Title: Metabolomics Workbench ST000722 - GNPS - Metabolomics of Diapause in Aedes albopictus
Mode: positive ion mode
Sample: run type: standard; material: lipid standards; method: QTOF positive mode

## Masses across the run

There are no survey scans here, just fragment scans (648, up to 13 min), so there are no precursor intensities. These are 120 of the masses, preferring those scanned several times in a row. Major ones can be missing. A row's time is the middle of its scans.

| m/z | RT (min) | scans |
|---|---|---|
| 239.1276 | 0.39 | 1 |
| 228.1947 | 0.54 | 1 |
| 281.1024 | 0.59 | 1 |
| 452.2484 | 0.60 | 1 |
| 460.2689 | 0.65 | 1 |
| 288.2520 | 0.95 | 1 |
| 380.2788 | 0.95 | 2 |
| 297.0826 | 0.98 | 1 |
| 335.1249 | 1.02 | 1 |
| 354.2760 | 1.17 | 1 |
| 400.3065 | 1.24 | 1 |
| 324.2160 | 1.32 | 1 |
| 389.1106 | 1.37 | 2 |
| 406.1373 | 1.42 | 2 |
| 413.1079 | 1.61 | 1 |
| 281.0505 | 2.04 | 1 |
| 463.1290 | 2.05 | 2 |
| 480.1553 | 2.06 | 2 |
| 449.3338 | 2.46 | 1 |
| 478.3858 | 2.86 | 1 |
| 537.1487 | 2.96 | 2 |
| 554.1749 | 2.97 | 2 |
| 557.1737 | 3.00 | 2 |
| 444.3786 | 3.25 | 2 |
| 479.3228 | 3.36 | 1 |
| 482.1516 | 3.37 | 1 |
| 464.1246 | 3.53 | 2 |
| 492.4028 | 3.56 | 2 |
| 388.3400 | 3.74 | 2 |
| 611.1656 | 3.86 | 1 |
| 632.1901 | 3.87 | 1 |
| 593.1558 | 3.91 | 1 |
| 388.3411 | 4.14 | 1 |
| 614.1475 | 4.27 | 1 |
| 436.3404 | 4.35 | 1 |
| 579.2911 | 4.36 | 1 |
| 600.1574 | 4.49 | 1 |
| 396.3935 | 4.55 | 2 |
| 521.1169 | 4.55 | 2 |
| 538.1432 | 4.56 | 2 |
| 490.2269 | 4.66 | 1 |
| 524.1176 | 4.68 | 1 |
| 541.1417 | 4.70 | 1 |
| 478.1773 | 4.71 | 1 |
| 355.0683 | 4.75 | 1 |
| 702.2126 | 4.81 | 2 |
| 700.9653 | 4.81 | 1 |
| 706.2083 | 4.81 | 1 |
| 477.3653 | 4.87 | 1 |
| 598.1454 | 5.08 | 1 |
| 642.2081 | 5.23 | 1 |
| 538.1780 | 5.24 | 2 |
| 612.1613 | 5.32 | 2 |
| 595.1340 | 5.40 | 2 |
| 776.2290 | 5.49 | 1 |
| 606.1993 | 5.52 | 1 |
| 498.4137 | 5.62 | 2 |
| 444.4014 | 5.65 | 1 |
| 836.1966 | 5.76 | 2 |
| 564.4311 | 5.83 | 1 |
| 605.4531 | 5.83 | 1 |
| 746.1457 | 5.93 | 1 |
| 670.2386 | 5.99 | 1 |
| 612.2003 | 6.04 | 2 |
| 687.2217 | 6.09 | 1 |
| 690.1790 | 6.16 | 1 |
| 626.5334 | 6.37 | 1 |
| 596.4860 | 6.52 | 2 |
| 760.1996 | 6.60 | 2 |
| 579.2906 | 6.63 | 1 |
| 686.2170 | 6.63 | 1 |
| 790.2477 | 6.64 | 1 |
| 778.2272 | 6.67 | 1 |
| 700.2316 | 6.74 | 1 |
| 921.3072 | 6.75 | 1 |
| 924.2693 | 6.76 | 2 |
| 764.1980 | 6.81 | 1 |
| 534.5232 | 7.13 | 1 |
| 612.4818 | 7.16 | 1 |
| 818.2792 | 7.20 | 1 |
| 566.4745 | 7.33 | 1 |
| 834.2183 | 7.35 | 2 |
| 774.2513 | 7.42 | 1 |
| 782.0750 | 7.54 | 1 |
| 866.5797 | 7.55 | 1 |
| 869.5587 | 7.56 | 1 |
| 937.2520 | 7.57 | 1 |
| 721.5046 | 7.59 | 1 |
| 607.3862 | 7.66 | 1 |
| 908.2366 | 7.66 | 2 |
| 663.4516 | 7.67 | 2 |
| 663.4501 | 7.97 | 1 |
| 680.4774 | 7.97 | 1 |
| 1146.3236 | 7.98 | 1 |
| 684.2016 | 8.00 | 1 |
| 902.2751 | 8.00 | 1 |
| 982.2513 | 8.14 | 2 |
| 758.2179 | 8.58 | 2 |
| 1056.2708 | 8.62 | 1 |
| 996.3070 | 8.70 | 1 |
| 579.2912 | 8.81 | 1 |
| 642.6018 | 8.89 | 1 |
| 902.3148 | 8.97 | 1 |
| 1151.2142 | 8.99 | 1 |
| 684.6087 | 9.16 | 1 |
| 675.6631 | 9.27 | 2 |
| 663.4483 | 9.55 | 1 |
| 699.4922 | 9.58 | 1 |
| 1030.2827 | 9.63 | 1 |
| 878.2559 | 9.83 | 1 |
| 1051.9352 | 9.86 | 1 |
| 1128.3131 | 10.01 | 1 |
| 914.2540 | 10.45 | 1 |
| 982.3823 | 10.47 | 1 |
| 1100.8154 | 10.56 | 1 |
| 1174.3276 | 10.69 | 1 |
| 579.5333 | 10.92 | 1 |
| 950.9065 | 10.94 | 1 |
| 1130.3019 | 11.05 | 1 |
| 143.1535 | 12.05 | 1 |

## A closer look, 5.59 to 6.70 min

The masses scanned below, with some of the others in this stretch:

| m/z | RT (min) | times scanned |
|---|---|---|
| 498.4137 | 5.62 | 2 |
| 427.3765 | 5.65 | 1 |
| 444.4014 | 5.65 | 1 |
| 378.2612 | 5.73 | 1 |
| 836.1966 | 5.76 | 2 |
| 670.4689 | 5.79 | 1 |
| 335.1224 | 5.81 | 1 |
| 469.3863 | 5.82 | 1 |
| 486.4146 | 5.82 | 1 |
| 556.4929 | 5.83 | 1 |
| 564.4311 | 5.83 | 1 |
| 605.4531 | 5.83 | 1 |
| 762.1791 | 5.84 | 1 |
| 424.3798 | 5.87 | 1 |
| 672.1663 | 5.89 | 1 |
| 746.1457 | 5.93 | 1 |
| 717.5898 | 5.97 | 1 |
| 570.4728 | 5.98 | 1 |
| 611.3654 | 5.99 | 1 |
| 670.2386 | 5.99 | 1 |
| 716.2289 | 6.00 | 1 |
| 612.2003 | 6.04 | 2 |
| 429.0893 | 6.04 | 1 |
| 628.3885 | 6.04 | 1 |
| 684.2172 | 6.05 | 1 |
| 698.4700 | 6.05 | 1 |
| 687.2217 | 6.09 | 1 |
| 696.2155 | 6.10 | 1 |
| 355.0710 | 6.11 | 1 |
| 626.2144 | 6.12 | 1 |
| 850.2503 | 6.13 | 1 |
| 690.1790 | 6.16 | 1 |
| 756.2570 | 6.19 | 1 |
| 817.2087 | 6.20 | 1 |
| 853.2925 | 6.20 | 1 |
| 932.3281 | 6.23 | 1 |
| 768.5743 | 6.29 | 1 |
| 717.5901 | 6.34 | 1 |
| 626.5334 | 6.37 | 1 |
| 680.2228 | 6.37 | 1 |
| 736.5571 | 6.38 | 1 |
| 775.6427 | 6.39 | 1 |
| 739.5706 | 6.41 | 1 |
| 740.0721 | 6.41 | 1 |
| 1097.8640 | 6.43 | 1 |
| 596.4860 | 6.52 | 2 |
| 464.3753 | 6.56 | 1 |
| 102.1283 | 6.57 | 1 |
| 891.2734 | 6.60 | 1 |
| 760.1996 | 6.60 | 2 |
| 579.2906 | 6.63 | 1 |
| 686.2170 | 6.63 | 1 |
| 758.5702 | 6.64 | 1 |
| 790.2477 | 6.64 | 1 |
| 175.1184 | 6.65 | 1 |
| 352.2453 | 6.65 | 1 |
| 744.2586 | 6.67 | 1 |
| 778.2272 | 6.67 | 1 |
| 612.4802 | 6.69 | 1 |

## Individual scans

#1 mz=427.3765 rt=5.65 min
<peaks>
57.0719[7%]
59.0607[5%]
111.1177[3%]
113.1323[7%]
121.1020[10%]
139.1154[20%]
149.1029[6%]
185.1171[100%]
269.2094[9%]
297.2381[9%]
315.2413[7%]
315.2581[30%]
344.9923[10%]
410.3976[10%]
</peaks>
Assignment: Ranked ion formulas (unconfirmed): C26H51O4+ 0.16. By mass alone: 113.1323 C8H17+.

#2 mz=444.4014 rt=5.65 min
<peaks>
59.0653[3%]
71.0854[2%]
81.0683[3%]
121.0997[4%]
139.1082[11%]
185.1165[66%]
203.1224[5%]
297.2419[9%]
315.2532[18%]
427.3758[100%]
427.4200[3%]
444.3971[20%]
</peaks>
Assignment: Ion C26H54NO4+, likely [M+NH4]+ of C26H50O4; structure open. (p = 1.00).
Peak formulas, by exact mass:
  427.3758 C26H51O4+ (loss of NH3)
  315.2532 C18H35O4+
  185.1165 C10H17O3+

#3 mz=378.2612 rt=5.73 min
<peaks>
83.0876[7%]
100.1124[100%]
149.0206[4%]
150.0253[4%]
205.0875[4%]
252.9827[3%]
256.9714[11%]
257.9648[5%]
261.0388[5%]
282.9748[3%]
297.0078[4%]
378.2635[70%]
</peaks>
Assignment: Ranked ion formulas (unconfirmed): C22H36NO4+ 0.20. By mass alone: 100.1124 C6H14N+.

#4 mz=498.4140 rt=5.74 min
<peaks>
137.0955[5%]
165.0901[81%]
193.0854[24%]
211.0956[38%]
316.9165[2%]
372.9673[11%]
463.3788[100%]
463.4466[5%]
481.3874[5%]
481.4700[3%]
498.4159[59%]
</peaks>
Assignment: Composition C29H56NO5+; not identified further. (p = 0.99).
Peak formulas, by exact mass:
  498.4159 precursor
  481.3874 C29H53O5+ (loss of NH3)
  463.3788 C29H51O4+ (loss of H2O + NH3)
  211.0956 C11H15O4+
  193.0854 C11H13O3+
  165.0901 C10H13O2+
  137.0955 C9H13O+

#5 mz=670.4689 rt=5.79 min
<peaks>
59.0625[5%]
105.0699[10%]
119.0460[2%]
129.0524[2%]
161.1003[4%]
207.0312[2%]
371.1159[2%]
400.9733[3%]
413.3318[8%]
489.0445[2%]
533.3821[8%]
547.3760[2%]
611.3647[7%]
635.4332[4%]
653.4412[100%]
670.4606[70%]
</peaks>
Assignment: Mass differences fit NH3 to 653.4412. By mass alone: 105.0699 C8H9+.

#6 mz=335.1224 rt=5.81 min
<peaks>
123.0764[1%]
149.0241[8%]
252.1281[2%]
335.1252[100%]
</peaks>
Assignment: Tentative composition C19H20NaO4+. Another ion of the same compound would help confirm this.

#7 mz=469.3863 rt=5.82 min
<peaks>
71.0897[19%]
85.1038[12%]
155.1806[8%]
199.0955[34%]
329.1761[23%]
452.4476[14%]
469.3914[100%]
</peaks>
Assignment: Composition C28H53O5+; not identified further. Another ion of the same compound would help confirm this.

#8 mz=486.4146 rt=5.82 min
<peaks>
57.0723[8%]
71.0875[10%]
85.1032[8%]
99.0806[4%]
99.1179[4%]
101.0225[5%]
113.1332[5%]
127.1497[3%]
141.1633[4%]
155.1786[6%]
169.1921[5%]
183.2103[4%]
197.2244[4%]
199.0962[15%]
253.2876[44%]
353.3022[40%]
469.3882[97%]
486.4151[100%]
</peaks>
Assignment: Ion C28H56NO5+, likely [M+NH4]+ of C28H52O5; structure open. (p = 0.97).
Peak formulas, by exact mass:
  486.4151 precursor
  469.3882 C28H53O5+ (loss of NH3)
  253.2876 C18H37+
  199.0962 C10H15O4+
  155.1786 C11H23+
  113.1332 C8H17+
  101.0225 C4H5O3+
  99.0806 C6H11O+

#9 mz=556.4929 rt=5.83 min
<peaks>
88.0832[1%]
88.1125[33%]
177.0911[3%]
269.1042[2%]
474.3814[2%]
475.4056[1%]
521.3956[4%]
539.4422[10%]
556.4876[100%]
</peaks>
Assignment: Ranked ion formulas (unconfirmed): C33H66NO5+ 0.44. By mass alone: 88.1125 C5H14N+.

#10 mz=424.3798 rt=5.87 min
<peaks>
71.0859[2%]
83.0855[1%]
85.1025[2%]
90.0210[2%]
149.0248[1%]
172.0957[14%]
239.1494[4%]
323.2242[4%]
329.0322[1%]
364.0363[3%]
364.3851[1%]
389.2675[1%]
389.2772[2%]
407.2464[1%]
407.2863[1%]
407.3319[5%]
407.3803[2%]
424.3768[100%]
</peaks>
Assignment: By mass alone: 83.0855 C6H11+, 71.0859 C5H11+.

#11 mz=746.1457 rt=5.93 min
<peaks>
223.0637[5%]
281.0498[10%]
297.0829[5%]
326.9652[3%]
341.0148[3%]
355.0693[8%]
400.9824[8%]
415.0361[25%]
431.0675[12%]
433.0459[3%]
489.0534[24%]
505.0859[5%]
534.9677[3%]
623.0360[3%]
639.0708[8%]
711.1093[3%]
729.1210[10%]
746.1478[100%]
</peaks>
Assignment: Mass differences fit NH3 to 729.1210, H2O + NH3 to 711.1093.

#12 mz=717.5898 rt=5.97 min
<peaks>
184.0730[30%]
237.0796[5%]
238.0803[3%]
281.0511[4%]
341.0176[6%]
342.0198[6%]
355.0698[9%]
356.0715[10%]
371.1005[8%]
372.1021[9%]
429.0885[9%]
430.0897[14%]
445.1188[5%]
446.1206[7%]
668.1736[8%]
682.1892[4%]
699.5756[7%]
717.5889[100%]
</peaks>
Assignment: SM 35:1;O2, C40H81N2O6P, [M+H]+; sphingomyelin by its class-specific fragments.
Peak formulas, by exact mass:
  717.5889 precursor
  699.5756 C40H80N2O5P+ (loss of H2O)
  184.0730 C5H15NO4P+

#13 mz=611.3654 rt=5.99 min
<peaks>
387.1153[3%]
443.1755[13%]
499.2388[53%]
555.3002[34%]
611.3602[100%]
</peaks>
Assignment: Tentative composition C40H52O3P+. (p = 0.66).
Possible structures for C40H51O3P [M+H]+ (probability):
  CC(C)(C)c1ccc(OP(Oc2ccc(-c3ccccc3)cc2)Oc2ccc(C(C)(C)C)cc2C(C)(C)C)c(C(C)(C)C)c1 (in silico) 0.10
  something else 0.90
Peak formulas, by exact mass:
  611.3602 precursor
  555.3002 C36H44O3P+ (loss of C4H8)
  499.2388 C32H36O3P+
  443.1755 C28H28O3P+
  387.1153 C24H20O3P+

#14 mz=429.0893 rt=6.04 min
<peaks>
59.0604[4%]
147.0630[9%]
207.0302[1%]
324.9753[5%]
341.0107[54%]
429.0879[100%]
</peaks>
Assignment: Reads as siloxane background ion. A better scan would help confirm this. (p = 0.90)

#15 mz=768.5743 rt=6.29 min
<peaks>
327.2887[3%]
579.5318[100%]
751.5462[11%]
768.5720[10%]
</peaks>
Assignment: Ion C40H83NO10P+, likely [M+NH4]+ of C40H79O10P; structure open. (p = 0.98). Class: Glycerophospholipids.
Peak formulas, by exact mass:
  768.5720 precursor
  751.5462 C40H80O10P+ (loss of NH3)
  579.5318 C37H71O4+

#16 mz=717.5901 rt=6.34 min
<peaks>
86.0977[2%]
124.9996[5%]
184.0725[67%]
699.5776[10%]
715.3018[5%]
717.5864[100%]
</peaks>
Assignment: sphingomyelin; SM 35:1;O2; C40H81N2O6P; [M+H]+.
Peak formulas, by exact mass:
  717.5864 precursor
  699.5776 C40H80N2O5P+ (loss of H2O)
  184.0725 C5H15NO4P+
  124.9996 C2H6O4P+

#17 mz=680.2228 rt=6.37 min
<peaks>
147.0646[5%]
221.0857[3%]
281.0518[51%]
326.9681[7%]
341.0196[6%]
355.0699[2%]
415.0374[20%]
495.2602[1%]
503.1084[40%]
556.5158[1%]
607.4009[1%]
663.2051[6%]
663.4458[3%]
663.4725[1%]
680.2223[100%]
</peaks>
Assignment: Reads as siloxane background ion. (p = 0.95)

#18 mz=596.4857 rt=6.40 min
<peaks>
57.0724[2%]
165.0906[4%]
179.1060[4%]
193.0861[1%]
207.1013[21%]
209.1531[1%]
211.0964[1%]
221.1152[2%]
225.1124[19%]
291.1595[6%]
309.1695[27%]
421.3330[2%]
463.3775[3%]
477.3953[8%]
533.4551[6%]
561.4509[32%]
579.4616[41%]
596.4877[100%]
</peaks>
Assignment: Tentative composition C35H66NO6+. (p = 0.66).
Peak formulas, by exact mass:
  596.4877 precursor
  579.4616 C35H63O6+ (loss of NH3)
  561.4509 C35H61O5+ (loss of H2O + NH3)
  533.4551 C34H61O4+ (loss of CH5NO2)
  463.3775 C29H51O4+
  421.3330 C26H45O4+
  309.1695 C17H25O5+
  291.1595 C17H23O4+
  225.1124 C12H17O4+
  207.1013 C12H15O3+
  179.1060 C11H15O2+
  165.0906 C10H13O2+

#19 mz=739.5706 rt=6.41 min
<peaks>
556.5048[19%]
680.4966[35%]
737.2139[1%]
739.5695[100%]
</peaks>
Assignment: Appears at about the same time as scan 16, and together they fit one molecule, C40H81N2O6P, as [M+H]+ there and [M+Na]+ here. That would make the ion C40H81N2NaO6P+.
Peak formulas, by exact mass:
  739.5695 precursor
  680.4966 C37H72NNaO6P+ (loss of C3H9N)

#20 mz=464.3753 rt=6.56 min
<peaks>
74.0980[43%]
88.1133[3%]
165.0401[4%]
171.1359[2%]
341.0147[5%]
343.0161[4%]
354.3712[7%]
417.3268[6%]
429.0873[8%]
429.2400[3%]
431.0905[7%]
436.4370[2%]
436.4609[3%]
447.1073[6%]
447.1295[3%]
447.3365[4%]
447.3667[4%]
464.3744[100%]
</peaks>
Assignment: Tentative composition C28H50NO4+. A better scan would help confirm this.

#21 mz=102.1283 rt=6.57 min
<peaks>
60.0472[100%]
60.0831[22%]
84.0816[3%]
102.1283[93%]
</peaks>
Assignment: Tentative composition C6H16N+.

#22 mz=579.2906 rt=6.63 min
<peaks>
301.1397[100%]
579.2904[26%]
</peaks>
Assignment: Composition C32H44NaO8+; not identified further. (p = 0.91).
Peak formulas, by exact mass:
  579.2904 precursor
  301.1397 C16H22NaO4+

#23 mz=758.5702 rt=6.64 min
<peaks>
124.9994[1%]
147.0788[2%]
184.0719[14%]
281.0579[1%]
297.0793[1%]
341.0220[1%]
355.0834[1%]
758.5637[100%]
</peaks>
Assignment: phosphatidylcholine; PC 34:2; C42H80NO8P; [M+H]+. Only the total of carbons and double bonds is known.
Peak formulas, by exact mass:
  758.5637 precursor
  184.0719 C5H15NO4P+

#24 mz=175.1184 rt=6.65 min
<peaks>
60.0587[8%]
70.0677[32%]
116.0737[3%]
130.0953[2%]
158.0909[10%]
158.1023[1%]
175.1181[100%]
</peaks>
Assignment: Composition C6H15N4O2+; not identified further. A better scan would help confirm this.

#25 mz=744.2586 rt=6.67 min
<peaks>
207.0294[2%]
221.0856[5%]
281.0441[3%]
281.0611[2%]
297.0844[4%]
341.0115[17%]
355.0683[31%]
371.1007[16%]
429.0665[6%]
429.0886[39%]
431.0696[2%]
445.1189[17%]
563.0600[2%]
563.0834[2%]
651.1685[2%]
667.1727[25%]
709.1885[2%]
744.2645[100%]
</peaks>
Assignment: Reads as siloxane background ion. (p = 0.95)

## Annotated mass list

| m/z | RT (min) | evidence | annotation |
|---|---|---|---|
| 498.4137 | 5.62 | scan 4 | C29H56NO5+ |
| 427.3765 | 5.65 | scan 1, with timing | probably [M+H]+ of the molecule that gives 444.4014 (C26H50O4) |
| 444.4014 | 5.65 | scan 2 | probably C26H50O4 [M+NH4]+ |
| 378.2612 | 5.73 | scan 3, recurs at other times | unlabelled (perhaps background, or a peak's tail) |
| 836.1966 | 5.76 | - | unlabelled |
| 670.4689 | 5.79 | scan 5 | unlabelled |
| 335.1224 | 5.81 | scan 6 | tentatively C19H20NaO4+ |
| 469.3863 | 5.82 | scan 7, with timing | probably [M+H]+ of the molecule that gives 486.4146 (C28H52O5) |
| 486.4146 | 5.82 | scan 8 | probably C28H52O5 [M+NH4]+ |
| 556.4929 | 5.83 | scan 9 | unlabelled |
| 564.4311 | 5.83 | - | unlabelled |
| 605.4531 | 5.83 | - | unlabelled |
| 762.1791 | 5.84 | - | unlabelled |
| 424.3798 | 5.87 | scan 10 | unlabelled |
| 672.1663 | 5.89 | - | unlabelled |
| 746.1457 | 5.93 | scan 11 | unlabelled |
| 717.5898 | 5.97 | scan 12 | SM 35:1;O2, C40H81N2O6P [M+H]+ |
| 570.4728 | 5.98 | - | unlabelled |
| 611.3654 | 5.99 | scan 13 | tentatively C40H52O3P+ |
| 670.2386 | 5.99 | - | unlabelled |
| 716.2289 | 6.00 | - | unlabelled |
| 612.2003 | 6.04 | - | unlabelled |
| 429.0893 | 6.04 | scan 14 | probably a siloxane background ion |
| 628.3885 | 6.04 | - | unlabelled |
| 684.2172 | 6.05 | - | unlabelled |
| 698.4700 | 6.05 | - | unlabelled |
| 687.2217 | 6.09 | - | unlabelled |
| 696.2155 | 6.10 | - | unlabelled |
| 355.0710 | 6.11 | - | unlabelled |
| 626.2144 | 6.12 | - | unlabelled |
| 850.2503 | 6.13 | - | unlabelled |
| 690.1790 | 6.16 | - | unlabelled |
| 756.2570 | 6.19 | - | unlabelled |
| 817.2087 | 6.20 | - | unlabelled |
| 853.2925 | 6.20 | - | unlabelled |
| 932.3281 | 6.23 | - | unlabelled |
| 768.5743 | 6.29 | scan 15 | probably C40H79O10P [M+NH4]+ |
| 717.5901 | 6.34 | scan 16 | SM 35:1;O2, C40H81N2O6P [M+H]+ |
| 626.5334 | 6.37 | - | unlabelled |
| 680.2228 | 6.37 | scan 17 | probably a siloxane background ion |
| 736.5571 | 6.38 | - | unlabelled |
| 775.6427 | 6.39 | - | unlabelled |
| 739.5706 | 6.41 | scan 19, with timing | probably [M+Na]+ of the molecule that gives 717.5901 (SM 35:1;O2) |
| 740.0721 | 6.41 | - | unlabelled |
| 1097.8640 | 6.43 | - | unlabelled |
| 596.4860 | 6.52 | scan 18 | tentatively C35H66NO6+ |
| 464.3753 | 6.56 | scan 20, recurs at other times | tentatively C28H50NO4+ (perhaps background, or a peak's tail) |
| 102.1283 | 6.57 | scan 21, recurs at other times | tentatively C6H16N+ (perhaps background, or a peak's tail) |
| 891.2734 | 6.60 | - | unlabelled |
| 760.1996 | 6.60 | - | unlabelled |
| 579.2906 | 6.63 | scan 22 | C32H44NaO8+ |
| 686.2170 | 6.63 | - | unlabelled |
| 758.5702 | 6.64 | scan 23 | PC 34:2, C42H80NO8P [M+H]+ |
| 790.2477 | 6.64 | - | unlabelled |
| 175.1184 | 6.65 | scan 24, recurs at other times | probably C6H15N4O2+ (perhaps background, or a peak's tail) |
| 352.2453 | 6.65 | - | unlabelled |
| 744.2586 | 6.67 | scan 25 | probably a siloxane background ion |
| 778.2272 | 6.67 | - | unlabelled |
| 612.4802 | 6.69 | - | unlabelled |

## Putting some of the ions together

- At 5.65 min, 2 masses probably come from one molecule, C26H50O4: 444.4014 [M+NH4]+ and 427.3765 [M+H]+.
- At 5.82 min, 2 masses probably come from one molecule, C28H52O5: 486.4146 [M+NH4]+ and 469.3863 [M+H]+.
- At 6.34 min, 2 masses probably come from one molecule, SM 35:1;O2 (C40H81N2O6P): 717.5901 [M+H]+ and 739.5706 [M+Na]+.